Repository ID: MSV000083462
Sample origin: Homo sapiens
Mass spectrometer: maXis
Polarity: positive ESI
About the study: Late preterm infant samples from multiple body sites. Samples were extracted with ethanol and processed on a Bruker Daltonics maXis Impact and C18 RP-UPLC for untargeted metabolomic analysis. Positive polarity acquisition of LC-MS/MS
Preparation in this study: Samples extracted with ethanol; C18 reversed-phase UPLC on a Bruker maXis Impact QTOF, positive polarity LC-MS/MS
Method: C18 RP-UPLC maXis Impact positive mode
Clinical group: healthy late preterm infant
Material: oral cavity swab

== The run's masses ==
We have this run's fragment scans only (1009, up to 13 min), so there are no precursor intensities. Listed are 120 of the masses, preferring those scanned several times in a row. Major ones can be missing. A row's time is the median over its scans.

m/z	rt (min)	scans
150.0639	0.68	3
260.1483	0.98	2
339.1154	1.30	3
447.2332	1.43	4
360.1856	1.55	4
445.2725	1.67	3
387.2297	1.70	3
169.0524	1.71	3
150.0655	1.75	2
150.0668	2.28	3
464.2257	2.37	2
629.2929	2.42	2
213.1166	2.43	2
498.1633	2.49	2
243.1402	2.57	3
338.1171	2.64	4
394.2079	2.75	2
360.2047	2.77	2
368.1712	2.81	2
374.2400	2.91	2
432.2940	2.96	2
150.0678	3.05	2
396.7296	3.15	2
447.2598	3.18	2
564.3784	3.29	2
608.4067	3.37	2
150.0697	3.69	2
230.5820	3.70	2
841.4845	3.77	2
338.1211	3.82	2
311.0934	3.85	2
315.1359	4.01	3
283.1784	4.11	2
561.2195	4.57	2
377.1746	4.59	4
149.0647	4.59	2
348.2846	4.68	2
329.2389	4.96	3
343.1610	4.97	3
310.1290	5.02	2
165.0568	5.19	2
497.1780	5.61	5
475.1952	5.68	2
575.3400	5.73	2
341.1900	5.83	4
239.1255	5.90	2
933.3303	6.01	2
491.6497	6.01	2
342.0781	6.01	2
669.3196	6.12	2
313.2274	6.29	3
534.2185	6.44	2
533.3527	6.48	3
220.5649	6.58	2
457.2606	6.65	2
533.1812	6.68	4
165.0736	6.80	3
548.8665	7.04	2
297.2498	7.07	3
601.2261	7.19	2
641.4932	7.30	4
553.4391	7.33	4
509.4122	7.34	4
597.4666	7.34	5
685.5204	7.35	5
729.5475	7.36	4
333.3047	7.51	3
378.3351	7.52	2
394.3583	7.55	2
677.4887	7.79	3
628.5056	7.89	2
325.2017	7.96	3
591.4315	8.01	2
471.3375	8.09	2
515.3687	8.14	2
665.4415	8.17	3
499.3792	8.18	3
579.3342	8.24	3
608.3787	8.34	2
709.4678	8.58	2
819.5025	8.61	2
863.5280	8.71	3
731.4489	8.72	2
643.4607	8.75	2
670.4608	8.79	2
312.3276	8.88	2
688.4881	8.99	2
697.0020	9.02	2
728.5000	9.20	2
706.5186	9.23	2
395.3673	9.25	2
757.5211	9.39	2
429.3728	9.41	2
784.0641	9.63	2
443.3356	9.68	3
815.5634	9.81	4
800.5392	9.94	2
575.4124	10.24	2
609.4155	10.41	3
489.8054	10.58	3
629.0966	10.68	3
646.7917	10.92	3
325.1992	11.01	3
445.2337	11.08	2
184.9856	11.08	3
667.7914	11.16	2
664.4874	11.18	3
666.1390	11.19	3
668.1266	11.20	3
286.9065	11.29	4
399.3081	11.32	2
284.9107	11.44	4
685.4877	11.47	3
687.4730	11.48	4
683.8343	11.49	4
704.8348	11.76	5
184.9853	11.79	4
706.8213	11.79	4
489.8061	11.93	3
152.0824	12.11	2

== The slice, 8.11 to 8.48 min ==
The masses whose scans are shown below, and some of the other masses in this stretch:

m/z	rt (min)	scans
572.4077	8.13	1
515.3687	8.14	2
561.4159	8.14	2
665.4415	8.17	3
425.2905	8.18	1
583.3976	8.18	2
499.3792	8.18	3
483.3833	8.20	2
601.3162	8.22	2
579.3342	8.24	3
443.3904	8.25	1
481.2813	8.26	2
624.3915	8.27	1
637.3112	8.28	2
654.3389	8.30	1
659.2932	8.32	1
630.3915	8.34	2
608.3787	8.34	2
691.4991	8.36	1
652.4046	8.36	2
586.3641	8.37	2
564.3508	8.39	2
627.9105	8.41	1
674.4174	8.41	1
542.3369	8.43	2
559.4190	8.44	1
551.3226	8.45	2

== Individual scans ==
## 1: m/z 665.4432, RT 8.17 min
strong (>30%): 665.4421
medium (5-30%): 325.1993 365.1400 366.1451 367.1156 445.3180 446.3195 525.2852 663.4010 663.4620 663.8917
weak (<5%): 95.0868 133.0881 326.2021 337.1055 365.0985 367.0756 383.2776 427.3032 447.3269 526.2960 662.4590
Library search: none. Candidate ion formulas, none certain: C34H66O10P+, score 0.10. By mass alone: 95.0868 C7H11+.

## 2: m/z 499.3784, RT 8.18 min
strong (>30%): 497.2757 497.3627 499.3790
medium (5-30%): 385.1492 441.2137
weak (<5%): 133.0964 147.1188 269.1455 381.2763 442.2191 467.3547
Best ion formula, uncertain: C32H51O4+. A better scan would help confirm this.

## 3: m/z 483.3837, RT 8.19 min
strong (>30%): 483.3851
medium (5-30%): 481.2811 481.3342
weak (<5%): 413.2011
Best ion formula, uncertain: C30H52NaO3+. A better scan would help confirm this.

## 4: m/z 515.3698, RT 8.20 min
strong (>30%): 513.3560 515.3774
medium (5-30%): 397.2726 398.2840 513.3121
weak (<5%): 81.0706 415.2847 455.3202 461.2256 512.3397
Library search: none. Candidate ion formulas, none certain: C27H51N2O7+, score 0.16. By mass alone: 81.0706 C6H9+.

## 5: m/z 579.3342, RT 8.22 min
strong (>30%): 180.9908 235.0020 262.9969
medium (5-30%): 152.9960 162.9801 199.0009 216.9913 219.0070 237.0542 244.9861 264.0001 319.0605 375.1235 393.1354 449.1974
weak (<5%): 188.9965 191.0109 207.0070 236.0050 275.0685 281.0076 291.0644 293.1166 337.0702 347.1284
Best ion formula, uncertain: C28H52O10P+. A better scan would help confirm this.

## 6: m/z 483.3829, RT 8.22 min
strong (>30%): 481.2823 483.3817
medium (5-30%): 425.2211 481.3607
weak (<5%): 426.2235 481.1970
Best ion formula, uncertain: C30H52NaO3+. A better scan would help confirm this. Much of the strong signal is not assigned to this ion.

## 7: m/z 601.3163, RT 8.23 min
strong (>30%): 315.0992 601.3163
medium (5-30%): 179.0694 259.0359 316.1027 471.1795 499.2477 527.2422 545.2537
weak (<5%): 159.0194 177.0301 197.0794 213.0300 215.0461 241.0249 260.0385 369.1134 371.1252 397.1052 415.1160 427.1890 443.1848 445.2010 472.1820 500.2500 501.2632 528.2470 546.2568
C28H51NaO10P+; most likely C28H51O10P as [M+Na]+. No structure assigned. A better scan would help confirm this. (p = 0.78).
Assigned peaks:
  427.1890 = C19H33NaO7P+ (loss of C9H18O3)
  471.1795 = C20H33NaO9P+ (loss of C8H18O)
  527.2422 = C24H41NaO9P+ (loss of C4H10O)
  545.2537 = C24H43NaO10P+ (loss of C4H8)
  601.3163 = precursor

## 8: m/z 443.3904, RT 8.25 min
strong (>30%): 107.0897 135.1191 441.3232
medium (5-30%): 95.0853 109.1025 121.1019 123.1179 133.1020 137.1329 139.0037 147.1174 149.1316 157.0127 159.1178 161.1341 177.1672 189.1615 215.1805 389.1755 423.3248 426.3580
Best ion formula, uncertain: C30H51O2+.

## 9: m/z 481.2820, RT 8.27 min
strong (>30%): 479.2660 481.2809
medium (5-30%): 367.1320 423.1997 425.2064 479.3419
Best ion formula, uncertain: C32H37N2O2+. A better scan would help confirm this.

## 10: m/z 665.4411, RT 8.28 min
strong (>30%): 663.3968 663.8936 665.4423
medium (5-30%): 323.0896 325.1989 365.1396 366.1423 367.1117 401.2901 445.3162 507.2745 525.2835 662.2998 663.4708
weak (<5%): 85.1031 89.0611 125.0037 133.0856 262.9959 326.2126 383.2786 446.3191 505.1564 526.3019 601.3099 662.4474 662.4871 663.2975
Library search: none. No formula scored well. By mass alone: 89.0611 C4H9O2+, 85.1031 C6H13+.

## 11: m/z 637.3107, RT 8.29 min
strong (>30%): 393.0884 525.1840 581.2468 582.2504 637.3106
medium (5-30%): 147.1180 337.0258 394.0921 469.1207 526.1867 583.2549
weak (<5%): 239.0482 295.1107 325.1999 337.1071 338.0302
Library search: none. Candidate ion formulas, none certain: C29H49O15+, score 0.19. Losses from the precursor: C4H8 to 581.2468.

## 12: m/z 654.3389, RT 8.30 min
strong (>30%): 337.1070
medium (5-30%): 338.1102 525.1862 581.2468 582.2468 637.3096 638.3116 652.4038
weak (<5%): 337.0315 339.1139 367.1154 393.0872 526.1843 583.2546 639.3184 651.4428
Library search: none. Candidate ion formulas, none certain: C33H53NO10P+, score 0.24; C35H48N3O9+, score 0.14; C40H48NO7+, score 0.09. Losses from the precursor: NH3 to 637.3096.

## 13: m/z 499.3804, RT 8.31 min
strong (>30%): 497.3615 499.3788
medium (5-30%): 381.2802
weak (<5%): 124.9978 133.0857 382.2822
Best ion formula, uncertain: C32H51O4+. A better scan would help confirm this.

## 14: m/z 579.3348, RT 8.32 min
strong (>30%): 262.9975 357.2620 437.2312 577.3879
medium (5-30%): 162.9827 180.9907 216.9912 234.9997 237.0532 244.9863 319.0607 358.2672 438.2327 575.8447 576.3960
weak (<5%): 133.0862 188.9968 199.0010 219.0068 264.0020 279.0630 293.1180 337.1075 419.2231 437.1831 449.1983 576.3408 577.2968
Elutes with scan 7, and together they fit one molecule, C28H51O10P, as [M+Na]+ there and [M+H]+ here. That would make the ion C28H52O10P+.

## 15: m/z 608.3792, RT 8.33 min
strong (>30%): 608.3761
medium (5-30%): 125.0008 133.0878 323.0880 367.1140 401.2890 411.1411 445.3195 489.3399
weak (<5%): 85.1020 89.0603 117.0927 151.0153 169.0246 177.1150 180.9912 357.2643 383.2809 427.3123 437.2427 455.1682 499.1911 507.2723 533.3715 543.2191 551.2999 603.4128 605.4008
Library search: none. No formula scored well. By mass alone: 89.0603 C4H9O2+, 85.1020 C6H13+. Commonly read as 89.0603 (polyethylene glycol unit), though other structures fit.

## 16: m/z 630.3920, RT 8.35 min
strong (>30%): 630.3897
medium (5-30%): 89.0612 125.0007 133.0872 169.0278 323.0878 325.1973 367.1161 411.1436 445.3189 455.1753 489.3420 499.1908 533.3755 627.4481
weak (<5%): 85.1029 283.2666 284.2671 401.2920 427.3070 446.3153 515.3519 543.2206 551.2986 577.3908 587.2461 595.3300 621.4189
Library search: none. No formula scored well. By mass alone: 89.0612 C4H9O2+, 85.1029 C6H13+. Commonly read as 89.0612 (polyethylene glycol unit), though other structures fit.

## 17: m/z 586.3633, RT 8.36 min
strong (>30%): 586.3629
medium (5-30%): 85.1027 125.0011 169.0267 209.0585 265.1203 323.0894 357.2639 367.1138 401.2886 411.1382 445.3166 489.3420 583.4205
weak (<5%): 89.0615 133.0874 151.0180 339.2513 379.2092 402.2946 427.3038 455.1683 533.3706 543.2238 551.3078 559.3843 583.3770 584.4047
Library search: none. No formula scored well. By mass alone: 89.0615 C4H9O2+, 85.1027 C6H13+. Commonly read as 89.0615 (polyethylene glycol unit), though other structures fit.

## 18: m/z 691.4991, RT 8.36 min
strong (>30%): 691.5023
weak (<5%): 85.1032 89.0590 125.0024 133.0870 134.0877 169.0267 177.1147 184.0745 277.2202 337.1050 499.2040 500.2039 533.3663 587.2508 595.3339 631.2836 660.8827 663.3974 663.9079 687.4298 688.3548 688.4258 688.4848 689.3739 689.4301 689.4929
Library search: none. No formula scored well. By mass alone: 89.0590 C4H9O2+, 85.1032 C6H13+. Commonly read as 89.0590 (polyethylene glycol unit), though other structures fit.

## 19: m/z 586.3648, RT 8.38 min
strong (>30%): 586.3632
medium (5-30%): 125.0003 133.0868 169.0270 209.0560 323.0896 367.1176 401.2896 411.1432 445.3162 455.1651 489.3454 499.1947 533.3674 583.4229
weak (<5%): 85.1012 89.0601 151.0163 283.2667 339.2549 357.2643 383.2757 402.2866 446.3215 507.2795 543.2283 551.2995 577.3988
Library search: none. No formula scored well. By mass alone: 89.0601 C4H9O2+, 85.1012 C6H13+. Commonly read as 89.0601 (polyethylene glycol unit), though other structures fit.

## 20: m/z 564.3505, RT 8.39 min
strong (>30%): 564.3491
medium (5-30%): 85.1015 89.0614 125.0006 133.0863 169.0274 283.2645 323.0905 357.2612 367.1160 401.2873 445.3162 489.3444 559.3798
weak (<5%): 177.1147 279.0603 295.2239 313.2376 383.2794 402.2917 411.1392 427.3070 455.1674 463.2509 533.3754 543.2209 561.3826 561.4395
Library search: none. No formula scored well. By mass alone: 89.0614 C4H9O2+, 85.1015 C6H13+. Commonly read as 89.0614 (polyethylene glycol unit), though other structures fit.

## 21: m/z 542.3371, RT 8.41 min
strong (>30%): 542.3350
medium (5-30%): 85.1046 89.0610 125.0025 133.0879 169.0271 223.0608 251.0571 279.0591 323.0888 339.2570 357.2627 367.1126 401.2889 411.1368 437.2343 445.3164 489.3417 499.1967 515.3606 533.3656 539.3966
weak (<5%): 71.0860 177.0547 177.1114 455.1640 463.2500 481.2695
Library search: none. No formula scored well. Losses from the precursor: C8H13NO5 to 339.2570. By mass alone: 89.0610 C4H9O2+, 71.0860 C5H11+. Commonly read as 89.0610 (polyethylene glycol unit), though other structures fit.

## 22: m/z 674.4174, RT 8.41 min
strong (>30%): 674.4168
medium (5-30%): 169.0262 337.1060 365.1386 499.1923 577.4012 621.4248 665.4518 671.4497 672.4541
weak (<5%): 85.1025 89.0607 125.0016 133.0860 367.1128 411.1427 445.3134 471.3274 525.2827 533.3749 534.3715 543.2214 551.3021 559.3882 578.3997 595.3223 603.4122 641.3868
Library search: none. No formula scored well. By mass alone: 89.0607 C4H9O2+, 85.1025 C6H13+.

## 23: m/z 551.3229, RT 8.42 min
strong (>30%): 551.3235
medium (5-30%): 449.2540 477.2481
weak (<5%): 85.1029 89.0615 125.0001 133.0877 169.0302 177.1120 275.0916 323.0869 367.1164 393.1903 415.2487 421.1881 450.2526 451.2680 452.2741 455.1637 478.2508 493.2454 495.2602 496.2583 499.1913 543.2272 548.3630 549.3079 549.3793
Best ion formula, uncertain: C33H44FN2O4+. A better scan would help confirm this. (p = 0.71).
Assigned peaks:
  85.1029 = C6H13+
  323.0869 = C18H12FN2O3+
  393.1903 = C25H26FO3+ (loss of C8H18N2O)
  415.2487 = C29H32FO+ (loss of C4H12N2O3)
  421.1881 = C25H26FN2O3+ (loss of C8H18O)
  449.2540 = C29H34FO3+ (loss of C4H10N2O)
  452.2741 = C32H35FN+
  477.2481 = C30H34FO4+ (loss of C3H10N2)
  493.2454 = C29H34FN2O4+ (loss of C4H10)
  551.3235 = precursor
Structure candidates for C33H43FN2O4 [M+H]+, most likely first:
  Cc1nc2c(cc(C3CCC(C)(C)CC3)n2C)c(-c2cc(F)c3c(c2C)CCCO3)c1C(OC(C)(C)C)C(=O)O 0.27
  something else 0.73

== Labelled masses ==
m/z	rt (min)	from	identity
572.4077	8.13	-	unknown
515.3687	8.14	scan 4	unknown
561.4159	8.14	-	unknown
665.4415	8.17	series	likely an ethoxylated polymer, in a series 44.026 Da apart in neutral mass
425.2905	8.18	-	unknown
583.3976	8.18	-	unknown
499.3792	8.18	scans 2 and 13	tentatively C32H51O4+
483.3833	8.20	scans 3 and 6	tentatively C30H52NaO3+
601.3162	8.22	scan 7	probably C28H51O10P [M+Na]+
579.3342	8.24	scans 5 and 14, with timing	probably [M+H]+ of the molecule that gives 601.3162 (C28H51O10P)
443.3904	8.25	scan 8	tentatively C30H51O2+
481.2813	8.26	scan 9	tentatively C32H37N2O2+
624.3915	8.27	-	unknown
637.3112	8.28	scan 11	unknown
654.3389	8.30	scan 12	unknown
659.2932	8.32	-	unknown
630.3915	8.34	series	likely an ethoxylated polymer, in a series 44.026 Da apart in neutral mass
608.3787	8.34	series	likely an ethoxylated polymer, in a series 44.026 Da apart in neutral mass
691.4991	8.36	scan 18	unknown
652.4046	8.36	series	likely an ethoxylated polymer, in a series 44.026 Da apart in neutral mass
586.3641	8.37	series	likely an ethoxylated polymer, in a series 44.026 Da apart in neutral mass
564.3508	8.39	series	likely an ethoxylated polymer, in a series 44.026 Da apart in neutral mass
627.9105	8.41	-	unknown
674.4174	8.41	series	likely an ethoxylated polymer, in a series 44.026 Da apart in neutral mass
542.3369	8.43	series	likely an ethoxylated polymer, in a series 44.026 Da apart in neutral mass
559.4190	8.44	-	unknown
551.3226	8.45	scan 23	tentatively C33H44FN2O4+

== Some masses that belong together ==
- At 8.22 min, 2 masses probably come from one molecule, C28H51O10P: 601.3162 [M+Na]+ and 579.3342 [M+H]+.